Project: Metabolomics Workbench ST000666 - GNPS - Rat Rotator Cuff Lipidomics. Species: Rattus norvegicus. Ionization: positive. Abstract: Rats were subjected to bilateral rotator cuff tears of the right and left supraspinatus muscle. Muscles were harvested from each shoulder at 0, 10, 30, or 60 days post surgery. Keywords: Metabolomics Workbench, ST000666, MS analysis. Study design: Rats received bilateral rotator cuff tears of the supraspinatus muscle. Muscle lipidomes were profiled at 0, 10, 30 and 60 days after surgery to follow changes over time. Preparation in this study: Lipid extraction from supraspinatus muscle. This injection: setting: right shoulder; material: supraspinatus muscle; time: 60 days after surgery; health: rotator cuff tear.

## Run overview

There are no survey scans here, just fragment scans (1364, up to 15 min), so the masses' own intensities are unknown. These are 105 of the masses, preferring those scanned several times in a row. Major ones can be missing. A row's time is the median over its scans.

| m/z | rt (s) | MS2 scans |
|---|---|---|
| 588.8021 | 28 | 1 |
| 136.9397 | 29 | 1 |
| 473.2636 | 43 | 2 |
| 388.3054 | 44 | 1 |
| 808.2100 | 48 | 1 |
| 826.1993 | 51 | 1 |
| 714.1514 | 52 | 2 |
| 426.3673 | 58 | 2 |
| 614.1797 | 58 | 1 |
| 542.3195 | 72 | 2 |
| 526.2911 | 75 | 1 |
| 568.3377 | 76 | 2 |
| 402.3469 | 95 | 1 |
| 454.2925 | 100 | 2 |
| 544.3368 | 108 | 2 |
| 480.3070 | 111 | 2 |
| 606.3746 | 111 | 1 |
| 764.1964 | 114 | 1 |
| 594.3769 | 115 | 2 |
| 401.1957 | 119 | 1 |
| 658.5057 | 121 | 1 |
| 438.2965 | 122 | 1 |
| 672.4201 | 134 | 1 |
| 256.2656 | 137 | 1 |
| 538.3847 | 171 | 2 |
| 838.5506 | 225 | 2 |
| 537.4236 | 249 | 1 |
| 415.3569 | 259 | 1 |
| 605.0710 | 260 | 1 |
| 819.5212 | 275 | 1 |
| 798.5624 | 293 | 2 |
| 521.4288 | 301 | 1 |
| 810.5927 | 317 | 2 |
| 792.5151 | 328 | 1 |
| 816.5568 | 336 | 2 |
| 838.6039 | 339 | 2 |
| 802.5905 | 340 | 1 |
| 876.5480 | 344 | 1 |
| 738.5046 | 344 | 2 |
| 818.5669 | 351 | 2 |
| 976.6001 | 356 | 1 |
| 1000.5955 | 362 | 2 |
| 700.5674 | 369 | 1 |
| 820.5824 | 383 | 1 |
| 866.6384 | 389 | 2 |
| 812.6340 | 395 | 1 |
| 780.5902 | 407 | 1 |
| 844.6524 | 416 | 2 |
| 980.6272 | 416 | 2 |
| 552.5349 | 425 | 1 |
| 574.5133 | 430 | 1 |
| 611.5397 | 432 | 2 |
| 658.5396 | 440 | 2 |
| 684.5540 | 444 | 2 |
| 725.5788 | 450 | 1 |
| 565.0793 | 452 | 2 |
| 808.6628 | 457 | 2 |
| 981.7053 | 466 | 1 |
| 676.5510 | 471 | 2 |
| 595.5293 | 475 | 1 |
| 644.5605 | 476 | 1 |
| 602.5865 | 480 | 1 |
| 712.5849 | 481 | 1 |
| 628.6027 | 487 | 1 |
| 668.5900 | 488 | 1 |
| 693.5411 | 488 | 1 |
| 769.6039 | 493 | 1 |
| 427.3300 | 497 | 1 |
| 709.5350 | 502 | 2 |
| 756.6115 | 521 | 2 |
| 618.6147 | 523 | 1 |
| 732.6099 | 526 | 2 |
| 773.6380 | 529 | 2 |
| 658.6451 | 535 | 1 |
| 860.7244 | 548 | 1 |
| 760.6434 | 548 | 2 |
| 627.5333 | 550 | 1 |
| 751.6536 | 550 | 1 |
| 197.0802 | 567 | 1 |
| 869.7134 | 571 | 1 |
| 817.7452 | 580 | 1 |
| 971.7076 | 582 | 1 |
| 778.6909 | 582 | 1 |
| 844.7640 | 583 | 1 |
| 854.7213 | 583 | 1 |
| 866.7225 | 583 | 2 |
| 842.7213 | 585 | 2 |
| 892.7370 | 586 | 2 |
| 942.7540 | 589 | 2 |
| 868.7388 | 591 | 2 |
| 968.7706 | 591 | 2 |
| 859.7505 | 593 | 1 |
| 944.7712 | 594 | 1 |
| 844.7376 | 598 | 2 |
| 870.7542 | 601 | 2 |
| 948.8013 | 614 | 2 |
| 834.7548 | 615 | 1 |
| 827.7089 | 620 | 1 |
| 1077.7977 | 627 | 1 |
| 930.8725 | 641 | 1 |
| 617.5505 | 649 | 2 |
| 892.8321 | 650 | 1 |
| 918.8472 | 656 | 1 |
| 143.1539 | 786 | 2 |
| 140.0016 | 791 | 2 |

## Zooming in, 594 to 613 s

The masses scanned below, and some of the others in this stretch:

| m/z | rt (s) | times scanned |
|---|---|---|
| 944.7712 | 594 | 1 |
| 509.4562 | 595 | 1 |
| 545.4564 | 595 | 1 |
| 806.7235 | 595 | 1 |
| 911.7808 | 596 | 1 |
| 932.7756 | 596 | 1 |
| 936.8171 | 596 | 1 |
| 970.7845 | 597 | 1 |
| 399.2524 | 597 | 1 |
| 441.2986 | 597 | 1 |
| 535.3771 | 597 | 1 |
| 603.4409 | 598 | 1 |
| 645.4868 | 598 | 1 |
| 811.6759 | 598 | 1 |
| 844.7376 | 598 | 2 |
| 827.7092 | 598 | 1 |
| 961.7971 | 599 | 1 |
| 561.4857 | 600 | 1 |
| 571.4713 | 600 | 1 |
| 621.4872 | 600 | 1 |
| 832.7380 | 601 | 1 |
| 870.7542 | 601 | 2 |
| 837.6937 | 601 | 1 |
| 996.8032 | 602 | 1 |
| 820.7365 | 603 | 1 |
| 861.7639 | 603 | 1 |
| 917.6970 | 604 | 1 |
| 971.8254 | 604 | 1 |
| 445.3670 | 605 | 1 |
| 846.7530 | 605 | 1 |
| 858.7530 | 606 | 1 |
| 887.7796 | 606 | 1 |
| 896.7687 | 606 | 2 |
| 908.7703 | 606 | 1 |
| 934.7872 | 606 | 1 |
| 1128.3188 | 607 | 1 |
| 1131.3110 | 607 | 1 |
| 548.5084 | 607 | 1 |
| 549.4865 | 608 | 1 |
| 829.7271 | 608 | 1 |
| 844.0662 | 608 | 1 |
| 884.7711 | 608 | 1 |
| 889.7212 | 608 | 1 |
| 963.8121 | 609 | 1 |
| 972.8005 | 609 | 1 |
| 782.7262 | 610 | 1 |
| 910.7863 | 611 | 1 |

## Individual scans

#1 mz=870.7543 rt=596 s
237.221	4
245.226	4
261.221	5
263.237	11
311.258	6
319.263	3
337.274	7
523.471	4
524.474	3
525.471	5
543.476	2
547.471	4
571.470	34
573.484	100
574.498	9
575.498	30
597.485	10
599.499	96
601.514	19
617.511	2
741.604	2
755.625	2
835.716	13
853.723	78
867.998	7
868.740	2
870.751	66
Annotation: [M+NH4]+ of TG 52:5, C55H96O6 (rule-based lipid annotation). Only the total of carbons and double bonds is known.
Peak formulas, by exact mass:
  237.221 C16H29O+
  261.221 C18H29O+
  263.237 C18H31O+
  311.258 C19H35O3+
  337.274 C21H37O3+
  523.471 C33H63O4+
  571.470 C37H63O4+
  573.484 C37H65O4+
  597.485 C39H65O4+
  599.499 C39H67O4+
  835.716 C55H95O5+
  853.723 C55H97O6+
  870.751 precursor

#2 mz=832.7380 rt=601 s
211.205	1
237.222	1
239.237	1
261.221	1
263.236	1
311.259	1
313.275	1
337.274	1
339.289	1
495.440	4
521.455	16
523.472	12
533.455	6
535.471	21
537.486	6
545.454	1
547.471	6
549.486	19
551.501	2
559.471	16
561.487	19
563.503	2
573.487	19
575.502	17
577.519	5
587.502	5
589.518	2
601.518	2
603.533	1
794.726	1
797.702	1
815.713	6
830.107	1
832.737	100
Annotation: Level 3: TG 49:3 | C52H94O6 | [M+NH4]+.
Peak formulas, by exact mass:
  263.236 C18H31O+
  313.275 C19H37O3+
  495.440 C31H59O4+
  521.455 C33H61O4+
  523.472 C33H63O4+
  533.455 C34H61O4+
  535.471 C34H63O4+
  537.486 C34H65O4+
  545.454 C35H61O4+
  547.471 C35H63O4+
  549.486 C35H65O4+
  551.501 C35H67O4+
  559.471 C36H63O4+
  561.487 C36H65O4+
  563.503 C36H67O4+
  573.487 C37H65O4+
  575.502 C37H67O4+
  577.519 C37H69O4+
  587.502 C38H67O4+
  589.518 C38H69O4+
  601.518 C39H69O4+
  603.533 C39H71O4+
  797.702 C52H93O5+
  815.713 C52H95O6+
  832.737 precursor

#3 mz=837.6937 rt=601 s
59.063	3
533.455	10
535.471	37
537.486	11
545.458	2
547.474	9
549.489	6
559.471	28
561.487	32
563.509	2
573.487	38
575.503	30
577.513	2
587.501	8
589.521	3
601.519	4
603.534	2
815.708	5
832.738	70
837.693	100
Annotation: Appears at about the same time as scan 2, and together they fit one molecule, C52H94O6, as [M+NH4]+ there and [M+Na]+ here. So this ion is probably C52H94NaO6+.
Peak formulas, by exact mass:
  547.474 C35H63O4+
  549.489 C35H65O4+
  837.693 precursor

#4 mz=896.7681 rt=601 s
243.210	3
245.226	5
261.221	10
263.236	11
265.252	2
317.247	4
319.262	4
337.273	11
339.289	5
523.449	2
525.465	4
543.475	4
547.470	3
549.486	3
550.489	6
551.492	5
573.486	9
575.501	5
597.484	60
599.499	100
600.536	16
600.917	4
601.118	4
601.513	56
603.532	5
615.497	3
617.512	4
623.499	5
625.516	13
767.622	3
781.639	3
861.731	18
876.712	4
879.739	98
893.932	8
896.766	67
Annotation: triacylglycerol; TG 54:6; C57H98O6; [M+NH4]+.
Peak formulas, by exact mass:
  245.226 C18H29+
  261.221 C18H29O+
  263.236 C18H31O+
  319.262 C21H35O2+
  337.273 C21H37O3+
  339.289 C21H39O3+
  525.465 C36H61O2+
  573.486 C37H65O4+
  575.501 C37H67O4+
  597.484 C39H65O4+
  600.536 C39H70NO3+
  603.532 C39H71O4+
  617.512 C39H69O5+
  623.499 C41H67O4+
  625.516 C41H69O4+
  861.731 C57H97O5+
  879.739 C57H99O6+
  896.766 precursor

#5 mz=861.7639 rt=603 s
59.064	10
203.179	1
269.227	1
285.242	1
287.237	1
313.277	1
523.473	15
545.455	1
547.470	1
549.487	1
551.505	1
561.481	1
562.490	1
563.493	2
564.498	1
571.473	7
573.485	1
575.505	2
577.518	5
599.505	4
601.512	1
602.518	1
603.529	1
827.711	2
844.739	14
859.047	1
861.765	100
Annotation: Best ion formula, uncertain: C53H101N2O6+. (p = 0.61).
Peak formulas, by exact mass:
  285.242 C17H33O3+
  287.237 C20H31O+
  523.473 C33H63O4+
  551.505 C35H67O4+
  563.493 C35H65NO4+•
  564.498 C35H66NO4+
  575.505 C37H67O4+
  603.529 C34H71N2O6+
  844.739 C53H98NO6+
  861.765 precursor

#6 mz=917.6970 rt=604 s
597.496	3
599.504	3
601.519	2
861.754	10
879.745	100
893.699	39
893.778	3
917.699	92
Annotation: Elutes with scan 4, and together they fit one molecule, C57H98O6, as [M+NH4]+ there and [M+K]+ here. So this ion is probably C57H98KO6+.

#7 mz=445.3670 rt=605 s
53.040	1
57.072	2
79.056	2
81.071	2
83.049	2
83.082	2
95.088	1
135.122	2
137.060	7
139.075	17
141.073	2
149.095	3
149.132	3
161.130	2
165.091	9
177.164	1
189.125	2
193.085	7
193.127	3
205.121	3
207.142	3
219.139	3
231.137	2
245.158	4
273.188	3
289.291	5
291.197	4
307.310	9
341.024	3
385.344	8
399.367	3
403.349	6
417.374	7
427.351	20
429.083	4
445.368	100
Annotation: Best ion formula, uncertain: C29H49O3+. (p = 0.80).
Structure candidates for C29H48O3 [M+H]+, most likely first:
  b-hydroxy-4b-methyl-5a-cholest-7-ene-4a-carboxylate, CC(C)CCCC(C)C1CCC2C3=CCC4C(C)(CCC(O)C4(C)C(=O)O)C3CCC21C (15%)
  4alpha-carboxy-4beta-methyl-5alpha-cholest-8-en-3beta-ol, CC(C)CCCC(C)C1CCC2C3=C(CCC21C)C1(C)CCC(O)C(C)(C(=O)O)C1CC3 (15%)
  CC(C)CCCC(C)C1CCC2C3CC=C4CC(O)(CC(=O)O)CCC4(C)C3CCC12C (3%)
  none of these (67%)
Peak formulas, by exact mass:
  83.049 C5H7O+
  137.060 C8H9O2+
  139.075 C8H11O2+
  149.095 C10H13O+
  149.132 C11H17+
  165.091 C10H13O2+
  177.164 C13H21+
  193.085 C11H13O3+
  219.139 C14H19O2+
  231.137 C15H19O2+
  291.197 C18H27O3+
  385.344 C27H45O+
  417.374 C28H49O2+
  445.368 precursor

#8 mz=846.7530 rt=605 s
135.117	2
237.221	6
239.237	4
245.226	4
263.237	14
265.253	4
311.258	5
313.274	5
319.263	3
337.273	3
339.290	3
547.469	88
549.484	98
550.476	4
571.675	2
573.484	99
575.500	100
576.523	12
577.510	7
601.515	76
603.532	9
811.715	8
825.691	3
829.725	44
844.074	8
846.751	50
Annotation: [M+NH4]+ of TG 50:3, C53H96O6 (rule-based lipid annotation).
Peak formulas, by exact mass:
  237.221 C16H29O+
  245.226 C18H29+
  263.237 C18H31O+
  311.258 C19H35O3+
  313.274 C19H37O3+
  547.469 C35H63O4+
  549.484 C35H65O4+
  573.484 C37H65O4+
  575.500 C37H67O4+
  576.523 C33H70NO6+
  601.515 C39H69O4+
  603.532 C39H71O4+
  811.715 C53H95O5+
  829.725 C53H97O6+
  846.751 precursor

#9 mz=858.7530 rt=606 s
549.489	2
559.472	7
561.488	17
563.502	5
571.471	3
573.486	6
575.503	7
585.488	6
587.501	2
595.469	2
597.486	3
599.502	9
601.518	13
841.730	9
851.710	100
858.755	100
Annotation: Ion formula C54H100NO6+; adduct and structure open.

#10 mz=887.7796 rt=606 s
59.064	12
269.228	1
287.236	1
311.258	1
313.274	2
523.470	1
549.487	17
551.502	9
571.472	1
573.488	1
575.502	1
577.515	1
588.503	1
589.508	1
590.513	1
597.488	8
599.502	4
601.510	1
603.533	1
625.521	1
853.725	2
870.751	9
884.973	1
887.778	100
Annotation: Best ion formula, uncertain: C55H103N2O6+. (p = 0.67).
Peak formulas, by exact mass:
  311.258 C19H35O3+
  313.274 C19H37O3+
  523.470 C33H63O4+
  549.487 C35H65O4+
  551.502 C35H67O4+
  571.472 C37H63O4+
  573.488 C37H65O4+
  870.751 C55H100NO6+
  887.778 precursor

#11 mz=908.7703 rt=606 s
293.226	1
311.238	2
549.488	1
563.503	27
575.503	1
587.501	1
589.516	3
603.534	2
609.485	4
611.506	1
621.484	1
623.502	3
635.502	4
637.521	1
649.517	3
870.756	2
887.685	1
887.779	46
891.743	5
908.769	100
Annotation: [M+NH4]+ of TG 55:7, C58H98O6 (rule-based lipid annotation).
Peak formulas, by exact mass:
  311.238 C22H31O+
  563.503 C36H67O4+
  589.516 C38H69O4+
  609.485 C40H65O4+
  623.502 C41H67O4+
  635.502 C42H67O4+
  649.517 C43H69O4+
  891.743 C58H99O6+
  908.769 precursor

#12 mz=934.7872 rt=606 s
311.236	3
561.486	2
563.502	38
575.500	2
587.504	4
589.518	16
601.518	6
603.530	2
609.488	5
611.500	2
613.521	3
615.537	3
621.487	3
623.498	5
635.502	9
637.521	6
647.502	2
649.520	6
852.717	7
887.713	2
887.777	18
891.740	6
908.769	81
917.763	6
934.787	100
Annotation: Ion formula C60H104NO6+; adduct and structure open. (p = 0.91).
Peak formulas, by exact mass:
  563.502 C36H67O4+
  587.504 C38H67O4+
  589.518 C38H69O4+
  601.518 C39H69O4+
  609.488 C40H65O4+
  635.502 C42H67O4+
  637.521 C42H69O4+
  649.520 C43H69O4+
  852.717 C58H94NO3+
  887.777 C59H101NO4+•
  891.740 C58H99O6+
  908.769 C58H102NO6+
  917.763 C60H101O6+
  934.787 precursor

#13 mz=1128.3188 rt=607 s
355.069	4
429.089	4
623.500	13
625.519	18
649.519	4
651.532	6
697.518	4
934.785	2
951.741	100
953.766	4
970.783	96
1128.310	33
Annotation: Likely siloxane background ion. A better scan would help confirm this. (p = 0.93)

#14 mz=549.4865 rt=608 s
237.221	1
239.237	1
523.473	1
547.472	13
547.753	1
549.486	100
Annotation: Formula candidates: C35H65O4+, score 0.78. Under C35H65O4+: fragment formulas: 523.473 C33H63O4+, 239.237 C16H31O+, 237.221 C16H29O+. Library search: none.

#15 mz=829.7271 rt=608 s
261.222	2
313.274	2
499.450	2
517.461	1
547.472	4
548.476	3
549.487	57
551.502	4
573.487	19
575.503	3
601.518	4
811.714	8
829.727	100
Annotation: Elutes with scan 8, and the two masses fit one molecule, C53H96O6, as [M+NH4]+ there and [M+H]+ here. That would make the ion C53H97O6+.
Peak formulas, by exact mass:
  547.472 C35H63O4+
  549.487 C35H65O4+
  551.502 C35H67O4+
  573.487 C37H65O4+
  575.503 C37H67O4+
  601.518 C39H69O4+
  811.714 C53H95O5+
  829.727 precursor

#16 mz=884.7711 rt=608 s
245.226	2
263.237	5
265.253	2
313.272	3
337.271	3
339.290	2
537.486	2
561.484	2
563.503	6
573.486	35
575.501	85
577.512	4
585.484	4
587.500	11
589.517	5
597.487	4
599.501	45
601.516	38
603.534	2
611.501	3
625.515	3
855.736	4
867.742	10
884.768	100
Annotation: triacylglycerol; TG 53:5; C56H98O6; [M+NH4]+.
Peak formulas, by exact mass:
  263.237 C18H31O+
  563.503 C36H67O4+
  573.486 C37H65O4+
  575.501 C37H67O4+
  585.484 C38H65O4+
  587.500 C38H67O4+
  589.517 C38H69O4+
  597.487 C39H65O4+
  599.501 C39H67O4+
  601.516 C39H69O4+
  867.742 C56H99O6+
  884.768 precursor

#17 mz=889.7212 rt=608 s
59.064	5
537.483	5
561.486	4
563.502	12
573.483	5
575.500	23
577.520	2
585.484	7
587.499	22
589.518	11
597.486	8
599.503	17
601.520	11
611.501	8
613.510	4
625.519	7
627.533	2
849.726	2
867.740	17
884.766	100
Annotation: Appears at about the same time as scan 16, and together they fit one molecule, C56H98O6, as [M+NH4]+ there and [M+Na]+ here. From this scan alone: Best ion formula, uncertain: C58H97O6+. A better scan would help confirm this.

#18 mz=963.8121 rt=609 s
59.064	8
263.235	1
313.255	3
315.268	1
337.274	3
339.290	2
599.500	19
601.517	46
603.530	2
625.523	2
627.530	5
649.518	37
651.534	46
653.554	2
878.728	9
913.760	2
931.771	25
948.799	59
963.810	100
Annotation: Ion formula C61H107N2O6+; adduct and structure open. This ion alone may not settle the call. (p = 0.97).
Peak formulas, by exact mass:
  337.274 C21H37O3+
  339.290 C21H39O3+
  627.530 C36H71N2O6+
  878.728 C56H96NO6+
  963.810 precursor

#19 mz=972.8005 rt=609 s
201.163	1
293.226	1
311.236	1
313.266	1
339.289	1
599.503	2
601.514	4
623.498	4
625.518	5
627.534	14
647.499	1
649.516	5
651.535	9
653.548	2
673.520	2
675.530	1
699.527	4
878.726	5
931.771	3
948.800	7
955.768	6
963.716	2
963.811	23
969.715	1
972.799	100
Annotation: Ion formula C63H106NO6+; adduct and structure open. (p = 0.95).
Peak formulas, by exact mass:
  339.289 C21H39O3+
  599.503 C39H67O4+
  625.518 C41H69O4+
  627.534 C41H71O4+
  649.516 C43H69O4+
  651.535 C43H71O4+
  653.548 C43H73O4+
  673.520 C45H69O4+
  878.726 C56H96NO6+
  931.771 C61H103O6+
  955.768 C63H103O6+
  972.799 precursor

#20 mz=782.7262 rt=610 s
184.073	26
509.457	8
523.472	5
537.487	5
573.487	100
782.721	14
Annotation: Best ion formula, uncertain: C48H96NO6+. A better scan would help confirm this.

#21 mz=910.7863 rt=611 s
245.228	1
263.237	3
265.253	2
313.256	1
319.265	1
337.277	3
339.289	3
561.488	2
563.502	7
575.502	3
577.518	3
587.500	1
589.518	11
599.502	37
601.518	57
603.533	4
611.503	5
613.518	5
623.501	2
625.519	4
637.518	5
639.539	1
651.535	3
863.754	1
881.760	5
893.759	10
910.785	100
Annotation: Level 3: TG 55:6 | C58H100O6 | [M+NH4]+.
Peak formulas, by exact mass:
  263.237 C18H31O+
  265.253 C18H33O+
  339.289 C21H39O3+
  563.502 C36H67O4+
  575.502 C37H67O4+
  577.518 C37H69O4+
  589.518 C38H69O4+
  599.502 C39H67O4+
  601.518 C39H69O4+
  603.533 C39H71O4+
  611.503 C40H67O4+
  613.518 C40H69O4+
  623.501 C41H67O4+
  625.519 C41H69O4+
  637.518 C42H69O4+
  651.535 C43H71O4+
  881.760 C57H101O6+
  893.759 C58H101O6+
  910.785 precursor

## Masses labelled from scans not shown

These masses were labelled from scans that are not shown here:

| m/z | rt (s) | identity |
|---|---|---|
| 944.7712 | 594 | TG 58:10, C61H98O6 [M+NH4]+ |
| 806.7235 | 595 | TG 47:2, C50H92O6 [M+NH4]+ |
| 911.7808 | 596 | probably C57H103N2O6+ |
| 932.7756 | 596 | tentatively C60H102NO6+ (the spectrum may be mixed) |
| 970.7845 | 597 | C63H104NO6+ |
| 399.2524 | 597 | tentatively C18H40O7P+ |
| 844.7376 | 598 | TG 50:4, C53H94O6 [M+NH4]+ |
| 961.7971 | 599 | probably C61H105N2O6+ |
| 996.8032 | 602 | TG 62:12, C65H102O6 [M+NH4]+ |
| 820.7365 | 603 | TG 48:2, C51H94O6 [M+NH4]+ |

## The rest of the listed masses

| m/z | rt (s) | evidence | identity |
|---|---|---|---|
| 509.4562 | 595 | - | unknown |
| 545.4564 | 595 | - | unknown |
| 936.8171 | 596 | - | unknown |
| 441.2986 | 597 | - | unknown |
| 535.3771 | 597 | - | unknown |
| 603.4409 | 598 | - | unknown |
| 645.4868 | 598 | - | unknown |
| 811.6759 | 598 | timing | probably [M+Na]+ of the molecule that gives 806.7235 (TG 47:2) |
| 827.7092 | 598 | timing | probably [M+H]+ of the molecule that gives 844.7376 (TG 50:4) |
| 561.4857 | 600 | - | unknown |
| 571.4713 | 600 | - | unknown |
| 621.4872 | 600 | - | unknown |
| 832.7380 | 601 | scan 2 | TG 49:3, C52H94O6 [M+NH4]+ |
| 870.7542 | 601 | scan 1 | TG 52:5, C55H96O6 [M+NH4]+ |
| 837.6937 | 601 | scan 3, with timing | probably [M+Na]+ of the molecule that gives 832.7380 (TG 49:3) |
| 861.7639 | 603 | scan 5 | tentatively C53H101N2O6+ |
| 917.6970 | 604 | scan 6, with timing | probably [M+K]+ of the molecule that gives 896.7687 (TG 54:6) |
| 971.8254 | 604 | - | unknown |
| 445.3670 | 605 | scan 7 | tentatively C29H49O3+ |
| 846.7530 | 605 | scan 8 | TG 50:3, C53H96O6 [M+NH4]+ |
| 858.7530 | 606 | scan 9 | probably C54H100NO6+ |
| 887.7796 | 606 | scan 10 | tentatively C55H103N2O6+ |
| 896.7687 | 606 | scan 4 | TG 54:6, C57H98O6 [M+NH4]+ |
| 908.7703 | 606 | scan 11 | TG 55:7, C58H98O6 [M+NH4]+ |
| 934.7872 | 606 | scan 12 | C60H104NO6+ |
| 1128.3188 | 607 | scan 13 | probably a siloxane background ion |
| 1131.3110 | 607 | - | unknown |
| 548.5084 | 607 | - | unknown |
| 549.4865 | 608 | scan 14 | unknown |
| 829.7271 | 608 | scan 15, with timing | probably [M+H]+ of the molecule that gives 846.7530 (TG 50:3) |
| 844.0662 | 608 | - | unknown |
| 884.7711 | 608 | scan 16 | TG 53:5, C56H98O6 [M+NH4]+ |
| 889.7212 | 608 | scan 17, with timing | tentatively C58H97O6+, though it may just be [M+Na]+ of the molecule that gives 884.7711 (TG 53:5) |
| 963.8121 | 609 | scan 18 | probably C61H107N2O6+ |
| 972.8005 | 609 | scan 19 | C63H106NO6+ |
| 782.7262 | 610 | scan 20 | tentatively C48H96NO6+ |
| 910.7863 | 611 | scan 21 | TG 55:6, C58H100O6 [M+NH4]+ |

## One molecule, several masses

- At 595 s, 2 masses probably come from one molecule, TG 47:2 (C50H92O6): 806.7235 [M+NH4]+ and 811.6759 [M+Na]+.
- At 598 s, 2 masses probably come from one molecule, TG 50:4 (C53H94O6): 844.7376 [M+NH4]+ and 827.7092 [M+H]+.
- At 601 s, 2 masses probably come from one molecule, TG 49:3 (C52H94O6): 832.7380 [M+NH4]+ and 837.6937 [M+Na]+.
- At 605 s, 2 masses probably come from one molecule, TG 50:3 (C53H96O6): 846.7530 [M+NH4]+ and 829.7271 [M+H]+.
- At 606 s, 2 masses probably come from one molecule, TG 54:6 (C57H98O6): 896.7687 [M+NH4]+ and 917.6970 [M+K]+.